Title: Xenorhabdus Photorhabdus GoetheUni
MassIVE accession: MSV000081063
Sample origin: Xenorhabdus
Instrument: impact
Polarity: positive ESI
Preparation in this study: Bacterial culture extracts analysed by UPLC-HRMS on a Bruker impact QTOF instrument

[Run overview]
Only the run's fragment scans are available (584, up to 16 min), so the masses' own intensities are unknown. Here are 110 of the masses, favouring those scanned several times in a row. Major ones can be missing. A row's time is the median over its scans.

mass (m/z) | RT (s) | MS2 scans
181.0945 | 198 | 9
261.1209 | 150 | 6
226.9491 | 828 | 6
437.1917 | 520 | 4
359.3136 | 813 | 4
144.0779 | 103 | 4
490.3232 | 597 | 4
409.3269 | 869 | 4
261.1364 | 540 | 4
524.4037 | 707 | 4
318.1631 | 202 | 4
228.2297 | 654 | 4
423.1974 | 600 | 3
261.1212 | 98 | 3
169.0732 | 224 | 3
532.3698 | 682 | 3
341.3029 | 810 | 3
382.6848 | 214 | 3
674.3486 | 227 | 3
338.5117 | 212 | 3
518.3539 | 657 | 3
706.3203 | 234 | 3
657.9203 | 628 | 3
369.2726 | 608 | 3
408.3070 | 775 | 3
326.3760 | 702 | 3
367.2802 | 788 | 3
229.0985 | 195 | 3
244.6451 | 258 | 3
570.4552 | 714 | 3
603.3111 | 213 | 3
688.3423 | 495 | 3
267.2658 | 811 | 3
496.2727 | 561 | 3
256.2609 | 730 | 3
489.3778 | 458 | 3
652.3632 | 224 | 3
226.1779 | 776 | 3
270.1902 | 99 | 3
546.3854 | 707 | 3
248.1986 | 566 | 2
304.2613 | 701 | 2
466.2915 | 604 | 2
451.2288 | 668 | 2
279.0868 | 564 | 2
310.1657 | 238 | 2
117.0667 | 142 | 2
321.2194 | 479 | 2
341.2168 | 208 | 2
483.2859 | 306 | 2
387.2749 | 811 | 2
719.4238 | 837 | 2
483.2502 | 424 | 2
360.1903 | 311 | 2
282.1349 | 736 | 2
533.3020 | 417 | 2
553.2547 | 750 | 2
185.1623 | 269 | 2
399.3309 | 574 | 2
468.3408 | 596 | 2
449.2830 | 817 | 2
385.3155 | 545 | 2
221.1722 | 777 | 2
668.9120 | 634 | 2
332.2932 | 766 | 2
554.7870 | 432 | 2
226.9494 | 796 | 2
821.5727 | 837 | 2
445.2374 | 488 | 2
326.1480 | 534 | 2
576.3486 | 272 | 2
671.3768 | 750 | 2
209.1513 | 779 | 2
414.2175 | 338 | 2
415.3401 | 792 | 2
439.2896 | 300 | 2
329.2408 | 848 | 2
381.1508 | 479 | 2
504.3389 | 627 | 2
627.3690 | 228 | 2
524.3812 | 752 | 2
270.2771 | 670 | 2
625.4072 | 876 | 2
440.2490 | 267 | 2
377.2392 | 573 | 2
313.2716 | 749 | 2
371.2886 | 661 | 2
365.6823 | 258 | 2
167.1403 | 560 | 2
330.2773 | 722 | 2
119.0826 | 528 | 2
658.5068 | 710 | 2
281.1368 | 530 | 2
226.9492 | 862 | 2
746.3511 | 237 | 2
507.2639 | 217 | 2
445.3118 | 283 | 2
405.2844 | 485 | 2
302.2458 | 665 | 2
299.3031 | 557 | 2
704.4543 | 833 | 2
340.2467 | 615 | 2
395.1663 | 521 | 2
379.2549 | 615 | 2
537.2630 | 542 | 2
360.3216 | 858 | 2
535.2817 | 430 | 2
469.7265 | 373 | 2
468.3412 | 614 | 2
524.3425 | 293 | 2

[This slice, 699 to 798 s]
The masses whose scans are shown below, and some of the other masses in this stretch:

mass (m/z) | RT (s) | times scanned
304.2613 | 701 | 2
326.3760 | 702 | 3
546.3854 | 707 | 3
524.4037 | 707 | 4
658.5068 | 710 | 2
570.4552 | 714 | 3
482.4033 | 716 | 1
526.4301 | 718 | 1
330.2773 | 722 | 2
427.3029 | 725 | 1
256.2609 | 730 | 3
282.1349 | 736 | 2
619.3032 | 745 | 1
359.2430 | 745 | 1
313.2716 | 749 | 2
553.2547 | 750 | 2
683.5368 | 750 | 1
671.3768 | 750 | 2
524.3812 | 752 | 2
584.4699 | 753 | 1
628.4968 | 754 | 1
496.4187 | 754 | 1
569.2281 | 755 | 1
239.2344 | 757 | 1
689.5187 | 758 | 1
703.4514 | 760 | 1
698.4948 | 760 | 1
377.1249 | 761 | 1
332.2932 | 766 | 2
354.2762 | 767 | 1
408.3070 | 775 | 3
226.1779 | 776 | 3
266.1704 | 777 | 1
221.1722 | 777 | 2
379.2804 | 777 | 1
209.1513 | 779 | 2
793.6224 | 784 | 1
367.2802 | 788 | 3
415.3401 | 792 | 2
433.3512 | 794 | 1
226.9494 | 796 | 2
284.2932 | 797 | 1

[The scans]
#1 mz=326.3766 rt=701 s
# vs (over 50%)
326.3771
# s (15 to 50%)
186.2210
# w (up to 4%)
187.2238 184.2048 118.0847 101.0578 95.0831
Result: Composition C22H48N+; not identified further. Estimated probability 0.98. Likely class: Organonitrogen compounds. This scan alone may not settle the call.
Peaks:
184.2048: C12H26N+ loss of C10H22
186.2210: C12H28N+ loss of C10H20
326.3771: C22H48N+ (precursor)

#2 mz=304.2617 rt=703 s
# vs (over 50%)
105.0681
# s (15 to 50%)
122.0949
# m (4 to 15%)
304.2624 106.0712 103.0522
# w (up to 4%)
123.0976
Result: Ion C20H34NO+, likely [M+H]+ of C20H33NO; structure open. This scan alone may not settle the call. Estimated probability 0.87.
Peaks:
105.0681: C8H9+ loss of C12H25NO
122.0949: C8H12N+ loss of C12H22O
304.2624: C20H34NO+ (precursor)
Candidates for C20H33NO [M+H]+, with the chance of each:
Phenylethylamide 303.3, CCCCCCCCCCCC(=O)NCCc1ccccc1: 19%
none of these: 81%

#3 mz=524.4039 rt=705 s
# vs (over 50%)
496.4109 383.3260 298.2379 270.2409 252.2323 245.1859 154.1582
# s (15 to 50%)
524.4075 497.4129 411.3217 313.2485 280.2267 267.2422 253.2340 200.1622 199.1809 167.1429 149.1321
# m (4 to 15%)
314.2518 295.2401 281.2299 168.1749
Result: Ion formula probably C29H54N3O5+. This ion alone may not settle the call.

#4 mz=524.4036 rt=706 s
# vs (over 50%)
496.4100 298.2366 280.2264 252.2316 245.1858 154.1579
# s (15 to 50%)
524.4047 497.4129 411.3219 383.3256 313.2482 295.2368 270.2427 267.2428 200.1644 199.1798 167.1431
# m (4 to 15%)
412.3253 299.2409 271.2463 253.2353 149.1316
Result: Ion formula probably C29H54N3O5+. This ion alone may not settle the call.

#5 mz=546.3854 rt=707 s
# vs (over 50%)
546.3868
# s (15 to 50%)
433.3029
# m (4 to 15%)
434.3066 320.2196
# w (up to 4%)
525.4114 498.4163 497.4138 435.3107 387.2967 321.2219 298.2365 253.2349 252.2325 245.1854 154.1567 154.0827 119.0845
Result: Candidate ion formulas, none certain: C29H53N3NaO5+ 0.10.

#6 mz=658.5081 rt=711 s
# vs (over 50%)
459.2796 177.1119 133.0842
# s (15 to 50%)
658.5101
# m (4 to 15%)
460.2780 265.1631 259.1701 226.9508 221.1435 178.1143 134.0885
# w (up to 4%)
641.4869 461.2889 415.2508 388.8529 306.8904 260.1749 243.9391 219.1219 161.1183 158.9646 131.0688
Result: Ion formula probably C33H72NO11+. The call may need more than this one scan.

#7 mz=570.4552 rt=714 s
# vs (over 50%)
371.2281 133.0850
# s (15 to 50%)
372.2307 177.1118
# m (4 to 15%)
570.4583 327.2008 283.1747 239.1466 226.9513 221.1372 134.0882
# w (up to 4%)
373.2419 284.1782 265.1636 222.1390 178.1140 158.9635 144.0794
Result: Ion formula probably C29H64NO9+. The call may need more than this one scan.

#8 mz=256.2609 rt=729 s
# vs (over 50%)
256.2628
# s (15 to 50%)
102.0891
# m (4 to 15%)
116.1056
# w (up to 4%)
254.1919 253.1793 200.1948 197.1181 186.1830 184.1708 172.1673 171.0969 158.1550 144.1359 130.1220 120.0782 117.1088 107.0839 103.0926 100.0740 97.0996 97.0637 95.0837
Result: Composition C16H34NO+; not identified further. This scan alone may not settle the call.

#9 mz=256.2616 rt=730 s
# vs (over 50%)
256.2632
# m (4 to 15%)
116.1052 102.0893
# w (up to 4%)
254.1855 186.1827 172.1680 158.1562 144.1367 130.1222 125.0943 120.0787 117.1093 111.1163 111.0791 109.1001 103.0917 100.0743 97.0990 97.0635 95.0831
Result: Low-mass fragments fit 172.1680 C10H22NO+, 144.1367 C8H18NO+, 130.1222 C7H16NO+, 111.1163 C8H15+.

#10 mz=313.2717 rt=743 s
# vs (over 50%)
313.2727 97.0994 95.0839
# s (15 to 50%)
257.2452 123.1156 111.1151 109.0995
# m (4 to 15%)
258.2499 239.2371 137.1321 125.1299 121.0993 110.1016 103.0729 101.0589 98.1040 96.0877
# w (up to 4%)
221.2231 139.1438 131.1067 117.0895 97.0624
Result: Composition C19H37O3+; not identified further. This scan alone may not settle the call. Estimated probability 0.98.
Peaks:
95.0839: C7H11+
97.0994: C7H13+
101.0589: C5H9O2+
109.0995: C8H13+
111.1151: C8H15+
121.0993: C9H13+
123.1156: C9H15+ loss of C10H22O3
137.1321: C10H17+ loss of C9H20O3
257.2452: C16H33O2+ loss of C3H4O
313.2727: C19H37O3+ (precursor)

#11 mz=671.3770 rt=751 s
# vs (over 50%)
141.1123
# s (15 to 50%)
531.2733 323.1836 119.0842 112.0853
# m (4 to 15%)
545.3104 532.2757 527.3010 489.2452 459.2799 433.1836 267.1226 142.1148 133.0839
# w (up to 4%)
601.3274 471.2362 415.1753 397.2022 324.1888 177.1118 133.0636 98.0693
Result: Low-mass fragments fit 141.1123 C6H13N4+, 119.0842 C9H11+, 112.0853 C5H10N3+.

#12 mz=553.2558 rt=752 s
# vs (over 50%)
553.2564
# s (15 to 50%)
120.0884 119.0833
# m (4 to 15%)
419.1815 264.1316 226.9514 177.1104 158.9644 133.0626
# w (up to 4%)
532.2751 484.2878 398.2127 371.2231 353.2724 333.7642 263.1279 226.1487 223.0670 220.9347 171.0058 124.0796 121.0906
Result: Not annotated.

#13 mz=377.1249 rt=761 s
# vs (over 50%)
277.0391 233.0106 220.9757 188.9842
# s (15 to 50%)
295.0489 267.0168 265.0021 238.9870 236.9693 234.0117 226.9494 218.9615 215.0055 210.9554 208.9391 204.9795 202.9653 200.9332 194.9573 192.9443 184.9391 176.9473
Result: No confident match or formula.

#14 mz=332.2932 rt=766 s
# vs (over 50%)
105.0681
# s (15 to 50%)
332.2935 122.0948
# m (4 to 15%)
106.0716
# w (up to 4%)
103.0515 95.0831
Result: Ion C22H38NO+, likely [M+H]+ of C22H37NO; structure open. Estimated probability 0.93. Likely class: Fatty Acyls. This scan alone may not settle the call.
Peaks:
105.0681: C8H9+
122.0948: C8H12N+
332.2935: C22H38NO+ (precursor)

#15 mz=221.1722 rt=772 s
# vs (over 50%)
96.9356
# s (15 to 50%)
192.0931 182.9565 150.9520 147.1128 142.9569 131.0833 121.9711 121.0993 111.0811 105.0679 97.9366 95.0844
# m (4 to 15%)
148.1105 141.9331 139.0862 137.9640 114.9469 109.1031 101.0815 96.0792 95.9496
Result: Low-mass fragments fit 101.0815 C3H9N4+.

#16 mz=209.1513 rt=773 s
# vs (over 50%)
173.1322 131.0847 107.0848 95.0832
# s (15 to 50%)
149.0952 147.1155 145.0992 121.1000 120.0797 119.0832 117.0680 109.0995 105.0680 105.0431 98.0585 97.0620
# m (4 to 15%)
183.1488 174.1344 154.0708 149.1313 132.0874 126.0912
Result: Low-mass fragments fit 149.1313 C11H17+, 149.0952 C10H13O+, 147.1155 C11H15+, 121.1000 C9H13+, 107.0848 C8H11+.

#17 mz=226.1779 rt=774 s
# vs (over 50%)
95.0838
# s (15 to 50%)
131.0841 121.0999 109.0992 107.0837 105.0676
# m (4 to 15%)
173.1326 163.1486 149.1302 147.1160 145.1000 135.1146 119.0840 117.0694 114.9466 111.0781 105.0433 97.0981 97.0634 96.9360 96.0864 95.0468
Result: Ion formula probably C13H24NO2+. This scan alone may not settle the call. Estimated probability 0.83.
Peaks:
95.0838: C7H11+ loss of C6H13NO2
97.0634: C6H9O+ loss of C7H15NO
107.0837: C8H11+ loss of C5H13NO2
117.0694: C9H9+
119.0840: C9H11+
121.0999: C9H13+ loss of C4H11NO2
131.0841: C10H11+
145.1000: C11H13+
147.1160: C11H15+
149.1302: C11H17+ loss of C2H7NO2

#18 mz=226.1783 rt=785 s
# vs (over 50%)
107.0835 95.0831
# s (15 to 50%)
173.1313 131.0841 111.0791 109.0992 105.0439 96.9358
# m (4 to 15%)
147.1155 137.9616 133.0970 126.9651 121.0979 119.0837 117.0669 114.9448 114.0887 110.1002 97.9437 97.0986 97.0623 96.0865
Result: Ion formula probably C13H24NO2+. This scan alone may not settle the call. Some main peaks are unassigned, so the spectrum may be mixed.

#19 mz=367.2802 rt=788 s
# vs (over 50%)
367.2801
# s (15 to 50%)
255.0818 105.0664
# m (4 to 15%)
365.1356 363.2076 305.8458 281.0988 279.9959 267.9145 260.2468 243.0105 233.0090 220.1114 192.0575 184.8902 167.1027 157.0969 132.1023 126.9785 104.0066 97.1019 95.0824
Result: Ion formula probably C20H40NaO4+.

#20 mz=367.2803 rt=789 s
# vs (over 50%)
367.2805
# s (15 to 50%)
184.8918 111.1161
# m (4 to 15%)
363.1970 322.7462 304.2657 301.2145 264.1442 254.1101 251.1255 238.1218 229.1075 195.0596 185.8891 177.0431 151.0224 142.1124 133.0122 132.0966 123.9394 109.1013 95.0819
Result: Ion formula probably C20H40NaO4+.

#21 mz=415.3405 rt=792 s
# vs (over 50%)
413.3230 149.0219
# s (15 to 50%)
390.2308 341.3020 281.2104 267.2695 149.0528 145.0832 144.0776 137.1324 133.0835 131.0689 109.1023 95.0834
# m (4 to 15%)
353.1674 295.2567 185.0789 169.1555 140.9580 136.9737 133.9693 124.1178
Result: Ion formula probably C24H47O5+.

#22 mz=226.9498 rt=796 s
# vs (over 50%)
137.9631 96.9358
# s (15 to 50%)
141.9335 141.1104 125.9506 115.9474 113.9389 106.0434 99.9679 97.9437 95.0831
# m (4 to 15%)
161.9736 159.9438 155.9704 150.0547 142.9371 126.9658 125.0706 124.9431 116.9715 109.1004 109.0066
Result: Likely salt cluster ion. Estimated probability 0.65.

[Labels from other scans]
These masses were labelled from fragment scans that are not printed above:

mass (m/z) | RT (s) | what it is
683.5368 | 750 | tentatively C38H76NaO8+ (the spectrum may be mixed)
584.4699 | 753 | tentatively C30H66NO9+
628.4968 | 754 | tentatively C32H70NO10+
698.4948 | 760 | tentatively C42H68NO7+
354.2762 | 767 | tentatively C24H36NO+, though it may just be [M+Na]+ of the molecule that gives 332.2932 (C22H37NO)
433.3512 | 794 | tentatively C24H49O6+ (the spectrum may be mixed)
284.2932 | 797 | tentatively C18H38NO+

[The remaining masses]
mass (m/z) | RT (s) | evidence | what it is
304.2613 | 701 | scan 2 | probably C20H33NO [M+H]+
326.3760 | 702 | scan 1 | probably C22H48N+
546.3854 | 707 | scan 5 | not assigned
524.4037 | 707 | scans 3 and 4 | tentatively C29H54N3O5+
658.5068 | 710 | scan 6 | tentatively C33H72NO11+
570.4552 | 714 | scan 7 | tentatively C29H64NO9+
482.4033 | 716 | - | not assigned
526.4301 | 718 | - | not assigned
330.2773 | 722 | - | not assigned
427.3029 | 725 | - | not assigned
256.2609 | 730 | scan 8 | probably C16H34NO+
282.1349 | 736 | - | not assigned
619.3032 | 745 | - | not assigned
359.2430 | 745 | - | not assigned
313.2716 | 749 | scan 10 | probably C19H37O3+
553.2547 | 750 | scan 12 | not assigned
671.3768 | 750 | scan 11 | not assigned
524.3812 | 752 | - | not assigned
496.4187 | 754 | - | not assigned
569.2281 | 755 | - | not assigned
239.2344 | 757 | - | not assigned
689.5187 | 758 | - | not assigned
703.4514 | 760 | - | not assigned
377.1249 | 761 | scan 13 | not assigned
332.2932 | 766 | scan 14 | probably C22H37NO [M+H]+
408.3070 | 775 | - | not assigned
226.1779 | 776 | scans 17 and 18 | tentatively C13H24NO2+
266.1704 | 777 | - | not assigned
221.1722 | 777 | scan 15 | not assigned
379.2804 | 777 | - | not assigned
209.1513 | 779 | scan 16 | not assigned
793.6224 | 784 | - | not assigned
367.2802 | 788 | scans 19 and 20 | tentatively C20H40NaO4+
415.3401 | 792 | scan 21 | tentatively C24H47O5+
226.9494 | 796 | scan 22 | probably a salt cluster ion